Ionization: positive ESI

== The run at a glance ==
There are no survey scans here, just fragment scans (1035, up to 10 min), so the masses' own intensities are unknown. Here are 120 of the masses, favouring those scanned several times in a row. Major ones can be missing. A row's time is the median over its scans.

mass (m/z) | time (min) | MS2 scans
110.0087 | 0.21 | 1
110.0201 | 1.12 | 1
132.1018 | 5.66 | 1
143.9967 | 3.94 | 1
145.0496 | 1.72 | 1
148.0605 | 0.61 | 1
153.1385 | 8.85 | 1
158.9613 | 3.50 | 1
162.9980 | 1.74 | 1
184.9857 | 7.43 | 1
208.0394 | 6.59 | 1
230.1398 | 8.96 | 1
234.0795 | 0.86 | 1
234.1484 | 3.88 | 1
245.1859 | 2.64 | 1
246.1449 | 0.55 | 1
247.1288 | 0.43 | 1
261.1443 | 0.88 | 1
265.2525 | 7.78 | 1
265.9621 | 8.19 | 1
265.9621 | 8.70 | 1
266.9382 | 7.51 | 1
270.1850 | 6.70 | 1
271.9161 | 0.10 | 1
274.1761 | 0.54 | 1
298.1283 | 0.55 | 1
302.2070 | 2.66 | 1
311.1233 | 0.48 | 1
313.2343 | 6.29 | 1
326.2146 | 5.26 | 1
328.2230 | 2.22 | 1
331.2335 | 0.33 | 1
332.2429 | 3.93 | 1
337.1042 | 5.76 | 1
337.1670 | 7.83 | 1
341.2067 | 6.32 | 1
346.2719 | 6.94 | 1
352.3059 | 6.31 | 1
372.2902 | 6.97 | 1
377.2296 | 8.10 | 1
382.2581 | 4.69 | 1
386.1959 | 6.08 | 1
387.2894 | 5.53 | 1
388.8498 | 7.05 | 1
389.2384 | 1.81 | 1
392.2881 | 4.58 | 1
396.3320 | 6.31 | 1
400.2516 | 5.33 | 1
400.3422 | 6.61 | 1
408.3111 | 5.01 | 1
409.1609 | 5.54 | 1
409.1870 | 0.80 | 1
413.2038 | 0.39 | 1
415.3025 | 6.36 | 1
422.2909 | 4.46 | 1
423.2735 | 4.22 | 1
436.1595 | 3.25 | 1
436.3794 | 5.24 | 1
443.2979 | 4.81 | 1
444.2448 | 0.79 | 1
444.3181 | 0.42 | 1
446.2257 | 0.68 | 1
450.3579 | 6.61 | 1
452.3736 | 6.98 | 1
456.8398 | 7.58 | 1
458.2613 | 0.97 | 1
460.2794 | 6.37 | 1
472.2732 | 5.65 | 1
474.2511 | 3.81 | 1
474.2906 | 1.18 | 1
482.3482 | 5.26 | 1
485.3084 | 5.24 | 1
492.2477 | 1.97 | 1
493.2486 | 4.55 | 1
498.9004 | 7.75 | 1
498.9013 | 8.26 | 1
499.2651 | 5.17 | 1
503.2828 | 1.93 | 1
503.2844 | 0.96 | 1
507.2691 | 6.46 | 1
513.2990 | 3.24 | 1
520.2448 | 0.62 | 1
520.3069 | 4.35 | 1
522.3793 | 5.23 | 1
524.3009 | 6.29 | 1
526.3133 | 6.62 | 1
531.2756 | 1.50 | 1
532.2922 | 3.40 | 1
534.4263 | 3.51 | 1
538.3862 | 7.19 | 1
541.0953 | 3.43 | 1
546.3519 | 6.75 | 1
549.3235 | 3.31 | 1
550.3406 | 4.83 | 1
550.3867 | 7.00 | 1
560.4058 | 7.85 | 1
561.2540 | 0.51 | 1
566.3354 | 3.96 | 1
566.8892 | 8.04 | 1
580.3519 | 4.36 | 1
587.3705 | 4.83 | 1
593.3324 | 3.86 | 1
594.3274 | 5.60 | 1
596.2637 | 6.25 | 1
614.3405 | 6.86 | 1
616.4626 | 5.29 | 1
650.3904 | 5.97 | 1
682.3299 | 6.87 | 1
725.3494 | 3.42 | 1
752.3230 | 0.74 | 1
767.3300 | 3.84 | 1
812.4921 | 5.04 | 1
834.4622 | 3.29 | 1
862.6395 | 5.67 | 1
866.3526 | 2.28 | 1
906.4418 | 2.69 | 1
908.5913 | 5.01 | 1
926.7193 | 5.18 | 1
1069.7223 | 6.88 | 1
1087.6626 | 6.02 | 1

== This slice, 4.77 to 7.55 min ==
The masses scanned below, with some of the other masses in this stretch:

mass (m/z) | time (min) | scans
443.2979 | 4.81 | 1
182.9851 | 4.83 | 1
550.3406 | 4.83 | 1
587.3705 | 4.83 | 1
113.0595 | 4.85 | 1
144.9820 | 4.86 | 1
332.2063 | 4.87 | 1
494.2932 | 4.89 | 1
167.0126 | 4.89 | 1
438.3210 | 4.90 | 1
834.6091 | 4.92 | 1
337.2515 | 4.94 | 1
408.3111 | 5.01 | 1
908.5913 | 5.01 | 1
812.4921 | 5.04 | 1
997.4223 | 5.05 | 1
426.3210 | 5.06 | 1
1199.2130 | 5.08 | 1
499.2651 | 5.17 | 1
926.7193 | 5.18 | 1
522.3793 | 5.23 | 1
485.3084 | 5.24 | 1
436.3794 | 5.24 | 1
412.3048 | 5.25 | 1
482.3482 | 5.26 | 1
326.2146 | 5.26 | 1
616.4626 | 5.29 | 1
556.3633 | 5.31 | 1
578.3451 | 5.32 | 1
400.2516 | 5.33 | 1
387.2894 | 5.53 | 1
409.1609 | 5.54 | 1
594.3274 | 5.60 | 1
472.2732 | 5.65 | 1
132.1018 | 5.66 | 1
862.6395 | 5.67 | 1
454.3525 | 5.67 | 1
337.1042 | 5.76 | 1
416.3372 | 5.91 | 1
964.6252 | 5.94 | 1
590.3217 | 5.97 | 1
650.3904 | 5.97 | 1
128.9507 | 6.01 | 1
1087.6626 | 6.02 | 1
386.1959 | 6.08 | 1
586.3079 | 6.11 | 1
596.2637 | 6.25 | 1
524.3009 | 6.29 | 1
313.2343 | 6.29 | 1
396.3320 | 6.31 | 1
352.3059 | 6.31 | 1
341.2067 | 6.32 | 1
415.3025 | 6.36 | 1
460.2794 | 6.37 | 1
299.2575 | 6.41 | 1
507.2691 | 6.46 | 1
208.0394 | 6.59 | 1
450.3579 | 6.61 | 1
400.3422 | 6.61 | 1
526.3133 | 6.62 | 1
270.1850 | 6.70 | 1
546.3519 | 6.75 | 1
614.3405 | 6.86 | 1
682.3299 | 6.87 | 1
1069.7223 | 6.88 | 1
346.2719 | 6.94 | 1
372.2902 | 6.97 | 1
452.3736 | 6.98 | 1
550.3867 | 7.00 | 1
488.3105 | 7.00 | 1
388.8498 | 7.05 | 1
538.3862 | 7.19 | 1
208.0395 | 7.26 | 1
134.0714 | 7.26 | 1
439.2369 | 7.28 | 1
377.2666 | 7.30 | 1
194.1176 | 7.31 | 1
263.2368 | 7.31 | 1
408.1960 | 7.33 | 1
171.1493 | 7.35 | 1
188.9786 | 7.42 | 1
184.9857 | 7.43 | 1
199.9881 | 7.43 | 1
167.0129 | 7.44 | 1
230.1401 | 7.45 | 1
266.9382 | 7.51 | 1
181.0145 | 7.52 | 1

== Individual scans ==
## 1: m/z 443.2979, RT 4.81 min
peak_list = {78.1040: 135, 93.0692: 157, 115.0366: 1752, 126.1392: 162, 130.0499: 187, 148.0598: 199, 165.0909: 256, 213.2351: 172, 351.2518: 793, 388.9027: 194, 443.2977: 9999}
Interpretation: Tentative formulas, best first: C22H44NaO7+ 0.11. By mass alone: 130.0499 C5H8NO3+.

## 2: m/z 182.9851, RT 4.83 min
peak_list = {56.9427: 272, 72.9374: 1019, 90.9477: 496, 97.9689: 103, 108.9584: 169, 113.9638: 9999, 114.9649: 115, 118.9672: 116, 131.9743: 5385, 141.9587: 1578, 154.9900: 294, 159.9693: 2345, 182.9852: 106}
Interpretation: Likely inorganic or metal-containing ion.

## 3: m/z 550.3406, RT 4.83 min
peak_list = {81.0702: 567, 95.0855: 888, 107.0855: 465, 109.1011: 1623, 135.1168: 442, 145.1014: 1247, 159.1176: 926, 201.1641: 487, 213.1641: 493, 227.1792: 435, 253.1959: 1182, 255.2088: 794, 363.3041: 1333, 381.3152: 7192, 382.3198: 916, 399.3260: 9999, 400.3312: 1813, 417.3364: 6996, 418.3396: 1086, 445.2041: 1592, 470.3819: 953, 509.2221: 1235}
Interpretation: The ion is C27H52NO8S+. This scan alone may not settle the call.

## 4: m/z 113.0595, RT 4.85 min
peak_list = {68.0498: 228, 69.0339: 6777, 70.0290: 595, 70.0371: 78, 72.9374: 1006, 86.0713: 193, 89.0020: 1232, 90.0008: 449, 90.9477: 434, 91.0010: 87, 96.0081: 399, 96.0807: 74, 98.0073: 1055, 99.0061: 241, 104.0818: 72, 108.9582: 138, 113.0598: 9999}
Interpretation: Tentatively (Hydroxyethyl)methacrylate, C=C(C)C(=O)OCCO (C6H10O3, [M+H-H2O]+). This scan alone may not settle the call.
Assigned peaks: 69.0339: C4H5O+ (C2H4O lost); 113.0598: precursor
Structure candidates for C6H10O3 [M+H-H2O]+, most likely first: (Hydroxyethyl)methacrylate, C=C(C)C(=O)OCCO 66%; not listed 34%

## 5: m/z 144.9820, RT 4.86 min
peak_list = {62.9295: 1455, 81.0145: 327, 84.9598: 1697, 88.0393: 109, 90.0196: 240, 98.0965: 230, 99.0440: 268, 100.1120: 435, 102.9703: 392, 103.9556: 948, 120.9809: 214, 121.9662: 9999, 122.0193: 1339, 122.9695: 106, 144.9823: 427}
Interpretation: Likely inorganic or metal-containing ion.

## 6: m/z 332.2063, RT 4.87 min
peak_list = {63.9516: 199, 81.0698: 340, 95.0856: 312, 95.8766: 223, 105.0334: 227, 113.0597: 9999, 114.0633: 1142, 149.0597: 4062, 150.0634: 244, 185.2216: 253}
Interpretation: Best ion formula, uncertain: C16H30NO6+.
Assigned peaks: 113.0597: C6H9O2+; 149.0597: C9H9O2+
Structure candidates for C16H26O6 [M+NH4]+, most likely first: C=C(C)C(=O)OCCOCCCCOCCOC(=O)C(=C)C 38%; not listed 62%

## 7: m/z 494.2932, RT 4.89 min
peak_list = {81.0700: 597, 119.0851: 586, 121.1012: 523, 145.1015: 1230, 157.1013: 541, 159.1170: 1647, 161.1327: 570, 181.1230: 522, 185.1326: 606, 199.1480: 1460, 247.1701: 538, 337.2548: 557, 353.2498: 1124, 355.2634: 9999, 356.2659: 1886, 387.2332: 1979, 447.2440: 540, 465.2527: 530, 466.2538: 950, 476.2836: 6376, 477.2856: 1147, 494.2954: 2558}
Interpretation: Neutral losses: H2O to 476.2836. By mass alone: 161.1327 C12H17+, 159.1170 C12H15+, 157.1013 C12H13+, 145.1015 C11H13+, 121.1012 C9H13+, 119.0851 C9H11+, 81.0700 C6H9+.

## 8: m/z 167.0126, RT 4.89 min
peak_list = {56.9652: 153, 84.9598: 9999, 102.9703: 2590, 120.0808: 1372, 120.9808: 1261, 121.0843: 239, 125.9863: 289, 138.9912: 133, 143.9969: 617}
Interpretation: Likely calcium adduct ion: CaC5H7N2O2+.

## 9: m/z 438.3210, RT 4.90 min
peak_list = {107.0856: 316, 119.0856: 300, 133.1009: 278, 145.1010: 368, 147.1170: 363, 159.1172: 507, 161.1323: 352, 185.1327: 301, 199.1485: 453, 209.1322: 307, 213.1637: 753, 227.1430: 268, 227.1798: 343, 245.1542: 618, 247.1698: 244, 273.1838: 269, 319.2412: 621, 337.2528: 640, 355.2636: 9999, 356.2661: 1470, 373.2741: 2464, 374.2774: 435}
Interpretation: Best ion formula, uncertain: C25H44NO5+.
Assigned peaks: 159.1172: C12H15+; 199.1485: C15H19+; 213.1637: C16H21+; 319.2412: C24H31+; 337.2528: C24H33O+; 355.2636: C24H35O2+; 373.2741: C24H37O3+

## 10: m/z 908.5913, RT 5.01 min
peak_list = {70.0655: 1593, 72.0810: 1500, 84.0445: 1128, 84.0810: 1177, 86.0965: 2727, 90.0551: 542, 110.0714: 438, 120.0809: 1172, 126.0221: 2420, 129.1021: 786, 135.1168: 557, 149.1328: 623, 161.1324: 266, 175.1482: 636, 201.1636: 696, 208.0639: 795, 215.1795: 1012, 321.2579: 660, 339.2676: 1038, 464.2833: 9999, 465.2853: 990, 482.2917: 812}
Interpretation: By mass alone: 149.1328 C11H17+, 135.1168 C10H15+, 129.1021 C6H13N2O+, 120.0809 C8H10N+, 90.0551 C3H8NO2+, 86.0965 C5H12N+, 84.0810 C5H10N+, 84.0445 C4H6NO+, 72.0810 C4H10N+, 70.0655 C4H8N+.

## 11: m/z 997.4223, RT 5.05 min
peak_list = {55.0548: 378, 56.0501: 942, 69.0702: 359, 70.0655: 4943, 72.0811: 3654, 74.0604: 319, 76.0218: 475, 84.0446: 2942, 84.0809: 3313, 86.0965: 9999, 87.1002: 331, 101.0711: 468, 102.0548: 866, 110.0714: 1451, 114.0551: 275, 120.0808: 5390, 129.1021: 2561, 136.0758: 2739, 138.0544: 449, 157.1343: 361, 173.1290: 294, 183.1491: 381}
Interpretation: By mass alone: 136.0758 C8H10NO+, 129.1021 C6H13N2O+, 120.0808 C8H10N+, 110.0714 C5H8N3+, 102.0548 C4H8NO2+, 86.0965 C5H12N+, 84.0809 C5H10N+, 84.0446 C4H6NO+, 72.0811 C4H10N+, 70.0655 C4H8N+, 56.0501 C3H6N+.

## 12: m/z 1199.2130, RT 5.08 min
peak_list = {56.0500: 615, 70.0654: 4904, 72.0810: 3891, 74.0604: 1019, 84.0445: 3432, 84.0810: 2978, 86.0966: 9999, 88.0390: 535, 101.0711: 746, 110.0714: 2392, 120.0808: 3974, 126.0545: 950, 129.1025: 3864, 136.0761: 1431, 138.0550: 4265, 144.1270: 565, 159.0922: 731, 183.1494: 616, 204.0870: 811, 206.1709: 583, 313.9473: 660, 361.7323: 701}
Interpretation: By mass alone: 159.0922 C10H11N2+, 138.0550 C7H8NO2+, 136.0761 C8H10NO+, 129.1025 C6H13N2O+, 120.0808 C8H10N+, 110.0714 C5H8N3+, 101.0711 C4H9N2O+, 88.0390 C3H6NO2+, 86.0966 C5H12N+, 84.0810 C5H10N+, 84.0445 C4H6NO+, 74.0604 C3H8NO+, 72.0810 C4H10N+, 70.0654 C4H8N+, 56.0500 C3H6N+.

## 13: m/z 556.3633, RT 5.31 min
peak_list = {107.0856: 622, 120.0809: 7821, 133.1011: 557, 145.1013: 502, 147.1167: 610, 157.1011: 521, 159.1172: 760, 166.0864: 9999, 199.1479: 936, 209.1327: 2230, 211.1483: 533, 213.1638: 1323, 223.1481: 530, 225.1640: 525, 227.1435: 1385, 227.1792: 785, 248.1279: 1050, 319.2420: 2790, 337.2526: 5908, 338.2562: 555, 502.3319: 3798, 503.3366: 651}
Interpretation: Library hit: Phe-CA; C33H49NO6; [M+H]+; C1(O)CC2C(C(O)CC3CC(O)CCC32C)C2CCC(C(C)CCC(=O)NC(Cc3ccccc3)C(=O)O)C12C.
Assigned peaks: 107.0856: C8H11+; 120.0809: C8H10N+ phenylalanine immonium; 133.1011: C10H13+; 145.1013: C11H13+; 147.1167: C11H15+; 157.1011: C12H13+; 159.1172: C12H15+; 166.0864: C9H12NO2+ (piece *NC(Cc1ccccc1)C(=O)O); 199.1479: C15H19+; 209.1327: C16H17+; 211.1483: C16H19+; 213.1638: C16H21+; 223.1481: C17H19+; 225.1640: C17H21+; 227.1435: C16H19O+; 227.1792: C17H23+; 248.1279: C14H18NO3+ (piece *C(C)CCC(=O)NC(Cc1ccccc1)C(=O)O); 319.2420: C24H31+; 337.2526: C24H33O+; 502.3319: C33H44NO3+ (3 H2O lost)

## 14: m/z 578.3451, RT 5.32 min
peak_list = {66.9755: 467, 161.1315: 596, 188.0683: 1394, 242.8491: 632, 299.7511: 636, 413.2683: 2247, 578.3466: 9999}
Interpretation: Comes out with scan 13, and together they fit one molecule, C33H49NO6, as [M+H]+ there and [M+Na]+ here. Likely Phe-CA, CC(CCC(=O)NC(Cc1ccccc1)C(=O)O)C1CCC2C3C(O)CC4CC(O)CCC4(C)C3CC(O)C12C or a close isomer (C33H49NO6, [M+Na]+). Likely class: Steroids and steroid derivatives.
Assigned peaks: 188.0683: C9H11NNaO2+; 413.2683: C26H37O4+; 578.3466: precursor
Structure candidates for C33H49NO6 [M+Na]+, most likely first: Phe-CA, CC(CCC(=O)NC(Cc1ccccc1)C(=O)O)C1CCC2C3C(O)CC4CC(O)CCC4(C)C3CC(O)C12C 25%; CC(CCC(=O)NCC(=O)OCc1ccccc1)C1CCC2C3C(O)CC4CC(O)CCC4(C)C3CC(O)C12C 11%; COC(=O)C(NC(=O)CCC(C)C1CCC2C3C(O)CC4CC(O)CCC4(C)C3CC(O)C12C)c1ccccc1 7%; Phe-gMCA, CC(CCC(=O)NC(Cc1ccccc1)C(=O)O)C1CCC2C3C(O)C(O)C4CC(O)CCC4(C)C3CCC12C (in silico) 3%; not listed 54%

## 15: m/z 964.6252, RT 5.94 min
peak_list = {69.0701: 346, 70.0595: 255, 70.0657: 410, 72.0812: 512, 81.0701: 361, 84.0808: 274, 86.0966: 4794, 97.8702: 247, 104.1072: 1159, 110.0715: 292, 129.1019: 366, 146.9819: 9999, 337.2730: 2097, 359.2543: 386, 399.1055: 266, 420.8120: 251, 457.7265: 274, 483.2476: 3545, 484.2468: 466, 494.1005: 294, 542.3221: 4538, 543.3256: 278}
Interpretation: By mass alone: 104.1072 C5H14NO+, 86.0966 C5H12N+, 72.0812 C4H10N+.

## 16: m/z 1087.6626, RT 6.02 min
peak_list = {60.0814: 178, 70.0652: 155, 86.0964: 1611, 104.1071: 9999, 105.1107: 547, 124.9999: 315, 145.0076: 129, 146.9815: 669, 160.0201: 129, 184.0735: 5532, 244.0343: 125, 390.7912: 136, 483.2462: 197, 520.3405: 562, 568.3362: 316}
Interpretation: By mass alone: 104.1071 C5H14NO+, 86.0964 C5H12N+.

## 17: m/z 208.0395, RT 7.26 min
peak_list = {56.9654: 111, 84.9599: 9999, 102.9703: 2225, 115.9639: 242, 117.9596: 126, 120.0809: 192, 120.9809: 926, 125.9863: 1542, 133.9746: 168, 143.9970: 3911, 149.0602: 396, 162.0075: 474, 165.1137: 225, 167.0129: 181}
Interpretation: Likely calcium adduct ion: CaC7H10N3O2+.

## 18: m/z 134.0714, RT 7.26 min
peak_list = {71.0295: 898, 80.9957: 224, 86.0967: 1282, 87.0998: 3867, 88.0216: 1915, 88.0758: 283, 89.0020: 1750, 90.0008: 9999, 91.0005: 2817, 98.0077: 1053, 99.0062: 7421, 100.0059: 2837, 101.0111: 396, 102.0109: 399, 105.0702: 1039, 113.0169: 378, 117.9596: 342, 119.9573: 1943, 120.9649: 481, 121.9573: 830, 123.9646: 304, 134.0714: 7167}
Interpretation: The ion is C7H8N3+. This scan alone may not settle the call. Much of the strong signal is not assigned to this ion.

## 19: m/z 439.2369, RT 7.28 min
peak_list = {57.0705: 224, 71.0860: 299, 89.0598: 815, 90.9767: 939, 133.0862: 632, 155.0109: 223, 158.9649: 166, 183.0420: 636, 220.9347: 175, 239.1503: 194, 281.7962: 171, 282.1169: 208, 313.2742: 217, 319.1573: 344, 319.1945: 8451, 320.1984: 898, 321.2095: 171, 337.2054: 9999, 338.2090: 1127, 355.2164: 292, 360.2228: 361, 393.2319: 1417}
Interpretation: Tentative formulas, best first: C21H35N4O4S+ 0.19. Neutral losses: CH2O2 to 393.2319. By mass alone: 133.0862 C6H13O3+, 89.0598 C4H9O2+.

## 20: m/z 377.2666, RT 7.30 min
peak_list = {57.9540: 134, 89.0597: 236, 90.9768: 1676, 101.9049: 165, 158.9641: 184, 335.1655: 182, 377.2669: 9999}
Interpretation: The ion is C21H38NaO4+. This ion alone may not settle the call.

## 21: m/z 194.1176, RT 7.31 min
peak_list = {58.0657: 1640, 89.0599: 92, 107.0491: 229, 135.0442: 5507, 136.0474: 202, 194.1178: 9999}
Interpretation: Tentatively (4-carboxyphenyl)methyl-trimethylazanium, C[N+](C)(C)Cc1ccc(C(=O)O)cc1 (C11H16NO2, [M]+).
Assigned peaks: 58.0657: C3H8N+; 107.0491: C7H7O+ (C4H9NO lost); 135.0442: C8H7O2+ (C3H9N lost); 194.1178: precursor
Structure candidates for C11H16NO2 [M]+, most likely first: (4-carboxyphenyl)methyl-trimethylazanium, C[N+](C)(C)Cc1ccc(C(=O)O)cc1 58%; (3-carboxyphenyl)methyl-trimethylazanium, C[N+](C)(C)Cc1cccc(C(=O)O)c1 6%; not listed 36%

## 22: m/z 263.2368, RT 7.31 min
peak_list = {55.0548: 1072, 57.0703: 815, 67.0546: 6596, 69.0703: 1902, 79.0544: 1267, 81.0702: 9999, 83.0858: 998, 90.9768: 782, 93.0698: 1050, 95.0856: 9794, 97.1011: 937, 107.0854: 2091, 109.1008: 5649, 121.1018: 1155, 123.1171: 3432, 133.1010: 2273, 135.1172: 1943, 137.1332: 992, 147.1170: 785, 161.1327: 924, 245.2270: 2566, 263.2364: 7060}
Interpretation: The ion is C18H31O+. Likely class: Fatty Acyls.
Assigned peaks: 55.0548: C4H7+; 57.0703: C4H9+; 67.0546: C5H7+; 69.0703: C5H9+; 79.0544: C6H7+; 81.0702: C6H9+; 83.0858: C6H11+; 93.0698: C7H9+; 95.0856: C7H11+; 97.1011: C7H13+; 107.0854: C8H11+; 109.1008: C8H13+; 121.1018: C9H13+; 123.1171: C9H15+; 133.1010: C10H13+; 135.1172: C10H15+; 137.1332: C10H17+; 147.1170: C11H15+; 161.1327: C12H17+; 245.2270: C18H29+ (H2O lost); 263.2364: precursor

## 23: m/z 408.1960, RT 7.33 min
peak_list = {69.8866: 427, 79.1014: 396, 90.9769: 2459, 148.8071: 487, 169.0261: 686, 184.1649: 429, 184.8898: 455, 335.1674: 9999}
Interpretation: Tentative formulas, best first: C18H35NO5PS+ 0.23.

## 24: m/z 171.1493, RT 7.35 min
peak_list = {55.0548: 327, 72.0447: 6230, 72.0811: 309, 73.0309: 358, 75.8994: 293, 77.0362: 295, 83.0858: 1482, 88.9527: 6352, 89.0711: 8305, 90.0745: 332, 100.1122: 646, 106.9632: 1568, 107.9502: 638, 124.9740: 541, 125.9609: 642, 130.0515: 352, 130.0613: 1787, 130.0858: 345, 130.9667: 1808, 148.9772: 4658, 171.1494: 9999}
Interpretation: Ion C9H19N2O+, likely [M+H]+ of C9H18N2O; structure open.

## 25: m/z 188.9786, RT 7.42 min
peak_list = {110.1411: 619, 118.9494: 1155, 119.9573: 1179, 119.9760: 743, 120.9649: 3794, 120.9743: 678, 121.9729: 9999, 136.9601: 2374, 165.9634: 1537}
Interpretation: Likely inorganic or metal-containing ion.

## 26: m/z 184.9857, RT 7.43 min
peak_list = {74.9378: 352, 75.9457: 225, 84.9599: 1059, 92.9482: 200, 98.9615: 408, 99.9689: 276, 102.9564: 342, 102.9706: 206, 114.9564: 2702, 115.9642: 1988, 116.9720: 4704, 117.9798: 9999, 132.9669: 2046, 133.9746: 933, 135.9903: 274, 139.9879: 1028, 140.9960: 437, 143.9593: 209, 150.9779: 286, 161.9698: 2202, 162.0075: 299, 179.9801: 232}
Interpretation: Likely inorganic or metal-containing ion.

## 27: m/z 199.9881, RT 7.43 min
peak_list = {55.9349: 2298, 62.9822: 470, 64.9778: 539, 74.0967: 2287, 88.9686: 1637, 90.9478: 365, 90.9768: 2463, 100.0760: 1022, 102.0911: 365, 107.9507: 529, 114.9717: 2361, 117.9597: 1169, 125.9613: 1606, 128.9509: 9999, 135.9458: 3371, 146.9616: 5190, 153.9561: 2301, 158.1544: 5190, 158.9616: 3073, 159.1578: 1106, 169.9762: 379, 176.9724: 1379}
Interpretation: Likely inorganic or metal-containing ion.

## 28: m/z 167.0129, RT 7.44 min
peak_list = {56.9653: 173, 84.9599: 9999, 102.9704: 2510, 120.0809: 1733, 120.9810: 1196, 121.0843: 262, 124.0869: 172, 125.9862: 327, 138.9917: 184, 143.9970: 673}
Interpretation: Likely calcium adduct ion: CaC5H7N2O2+.

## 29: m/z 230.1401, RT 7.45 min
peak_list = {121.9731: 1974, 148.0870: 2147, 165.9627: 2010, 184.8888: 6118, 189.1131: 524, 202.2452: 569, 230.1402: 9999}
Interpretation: Best ion formula, uncertain: C12H16N5+. This ion alone may not settle the call.

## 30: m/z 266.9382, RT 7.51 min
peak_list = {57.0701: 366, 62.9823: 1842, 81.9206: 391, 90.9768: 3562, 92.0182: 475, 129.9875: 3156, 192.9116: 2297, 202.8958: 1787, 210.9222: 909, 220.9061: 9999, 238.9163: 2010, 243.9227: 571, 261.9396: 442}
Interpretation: Likely inorganic or metal-containing ion.

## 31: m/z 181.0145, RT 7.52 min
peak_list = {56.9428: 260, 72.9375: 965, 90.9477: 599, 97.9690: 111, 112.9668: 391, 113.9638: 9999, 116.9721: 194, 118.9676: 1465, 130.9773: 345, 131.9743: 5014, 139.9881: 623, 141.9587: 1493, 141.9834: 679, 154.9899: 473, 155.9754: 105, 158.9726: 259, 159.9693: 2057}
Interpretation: Likely inorganic or metal-containing ion.

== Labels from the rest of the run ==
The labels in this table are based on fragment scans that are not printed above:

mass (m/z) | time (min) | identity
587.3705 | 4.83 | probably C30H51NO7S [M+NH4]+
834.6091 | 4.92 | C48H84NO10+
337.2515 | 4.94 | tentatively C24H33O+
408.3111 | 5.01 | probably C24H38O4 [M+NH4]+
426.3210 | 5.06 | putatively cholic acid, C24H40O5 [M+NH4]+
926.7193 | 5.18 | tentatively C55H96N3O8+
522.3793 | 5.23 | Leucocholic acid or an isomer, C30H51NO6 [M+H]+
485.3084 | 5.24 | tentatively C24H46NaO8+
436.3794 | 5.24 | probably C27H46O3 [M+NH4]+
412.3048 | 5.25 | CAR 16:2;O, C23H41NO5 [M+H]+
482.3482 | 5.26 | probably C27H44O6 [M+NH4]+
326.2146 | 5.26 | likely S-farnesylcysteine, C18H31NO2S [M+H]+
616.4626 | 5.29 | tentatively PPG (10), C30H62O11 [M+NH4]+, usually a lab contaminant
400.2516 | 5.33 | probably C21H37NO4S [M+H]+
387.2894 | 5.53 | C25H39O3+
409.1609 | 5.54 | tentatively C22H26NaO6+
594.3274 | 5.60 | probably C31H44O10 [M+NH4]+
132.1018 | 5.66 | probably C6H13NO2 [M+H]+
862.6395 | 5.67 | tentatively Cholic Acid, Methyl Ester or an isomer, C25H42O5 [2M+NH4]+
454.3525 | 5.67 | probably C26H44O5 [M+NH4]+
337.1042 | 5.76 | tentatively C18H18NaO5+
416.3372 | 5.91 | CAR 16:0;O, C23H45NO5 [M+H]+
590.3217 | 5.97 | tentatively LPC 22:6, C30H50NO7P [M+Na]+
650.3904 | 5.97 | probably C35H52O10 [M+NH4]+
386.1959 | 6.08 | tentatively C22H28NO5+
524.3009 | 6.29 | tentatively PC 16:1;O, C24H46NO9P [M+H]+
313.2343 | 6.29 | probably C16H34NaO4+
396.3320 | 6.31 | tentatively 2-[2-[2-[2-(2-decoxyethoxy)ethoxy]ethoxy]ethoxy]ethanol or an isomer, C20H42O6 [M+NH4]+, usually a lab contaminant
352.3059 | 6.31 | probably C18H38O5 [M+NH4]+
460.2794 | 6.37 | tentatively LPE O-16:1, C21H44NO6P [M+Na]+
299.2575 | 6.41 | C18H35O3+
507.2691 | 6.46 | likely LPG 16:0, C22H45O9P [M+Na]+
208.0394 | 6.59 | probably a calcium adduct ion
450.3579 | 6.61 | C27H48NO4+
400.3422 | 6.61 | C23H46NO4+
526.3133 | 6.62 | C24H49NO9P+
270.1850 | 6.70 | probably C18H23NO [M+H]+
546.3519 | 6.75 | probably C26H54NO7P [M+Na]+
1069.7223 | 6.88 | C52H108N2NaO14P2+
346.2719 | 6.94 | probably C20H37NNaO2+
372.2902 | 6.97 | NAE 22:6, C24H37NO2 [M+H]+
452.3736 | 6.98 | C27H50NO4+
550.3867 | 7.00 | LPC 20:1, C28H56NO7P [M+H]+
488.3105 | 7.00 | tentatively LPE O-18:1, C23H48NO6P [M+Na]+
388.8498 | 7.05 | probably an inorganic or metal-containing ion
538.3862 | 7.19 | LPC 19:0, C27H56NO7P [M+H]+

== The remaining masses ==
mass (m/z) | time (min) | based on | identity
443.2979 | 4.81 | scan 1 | no label
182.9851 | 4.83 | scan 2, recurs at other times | probably an inorganic or metal-containing ion (perhaps background, or a peak's tail)
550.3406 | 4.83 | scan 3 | probably C27H52NO8S+
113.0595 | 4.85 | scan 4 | tentatively (Hydroxyethyl)methacrylate, C6H10O3 [M+H-H2O]+, usually a lab contaminant
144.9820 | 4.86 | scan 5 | probably an inorganic or metal-containing ion
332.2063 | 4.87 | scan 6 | tentatively C16H30NO6+
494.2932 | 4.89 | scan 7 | no label
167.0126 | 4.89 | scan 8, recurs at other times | probably a calcium adduct ion (perhaps background, or a peak's tail)
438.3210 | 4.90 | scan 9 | tentatively C25H44NO5+
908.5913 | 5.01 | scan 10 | no label
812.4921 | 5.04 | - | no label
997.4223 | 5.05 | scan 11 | no label
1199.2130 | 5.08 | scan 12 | no label
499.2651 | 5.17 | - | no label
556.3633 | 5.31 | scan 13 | putatively Phe-CA, C33H49NO6 [M+H]+
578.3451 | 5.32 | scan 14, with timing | probably [M+Na]+ of the molecule that gives 556.3633 (putatively Phe-CA)
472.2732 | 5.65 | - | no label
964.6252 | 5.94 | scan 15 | no label
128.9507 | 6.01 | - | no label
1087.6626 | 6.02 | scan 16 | no label
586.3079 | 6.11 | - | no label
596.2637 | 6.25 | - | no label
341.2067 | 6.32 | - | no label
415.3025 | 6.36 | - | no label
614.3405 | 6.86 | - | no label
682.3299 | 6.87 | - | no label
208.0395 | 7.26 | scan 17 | probably a calcium adduct ion
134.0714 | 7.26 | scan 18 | probably C7H8N3+ (the spectrum may be mixed)
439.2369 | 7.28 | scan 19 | no label
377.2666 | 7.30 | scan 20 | probably C21H38NaO4+
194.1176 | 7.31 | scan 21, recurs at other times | tentatively (4-carboxyphenyl)methyl-trimethylazanium, C11H16NO2 [M]+, usually a lab contaminant (perhaps background, or a peak's tail)
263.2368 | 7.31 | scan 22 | C18H31O+
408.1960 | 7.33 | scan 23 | no label
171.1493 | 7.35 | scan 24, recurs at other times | probably C9H18N2O [M+H]+ (perhaps background, or a peak's tail)
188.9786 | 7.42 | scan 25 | probably an inorganic or metal-containing ion
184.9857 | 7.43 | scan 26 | probably an inorganic or metal-containing ion
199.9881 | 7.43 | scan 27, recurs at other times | probably an inorganic or metal-containing ion (perhaps background, or a peak's tail)
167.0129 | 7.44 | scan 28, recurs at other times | probably a calcium adduct ion (perhaps background, or a peak's tail)
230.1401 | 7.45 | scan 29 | tentatively C12H16N5+
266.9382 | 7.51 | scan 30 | probably an inorganic or metal-containing ion
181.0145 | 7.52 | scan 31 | probably an inorganic or metal-containing ion

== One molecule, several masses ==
- At 5.31 min, 2 masses probably come from one molecule, putatively Phe-CA (C33H49NO6): 556.3633 [M+H]+ and 578.3451 [M+Na]+.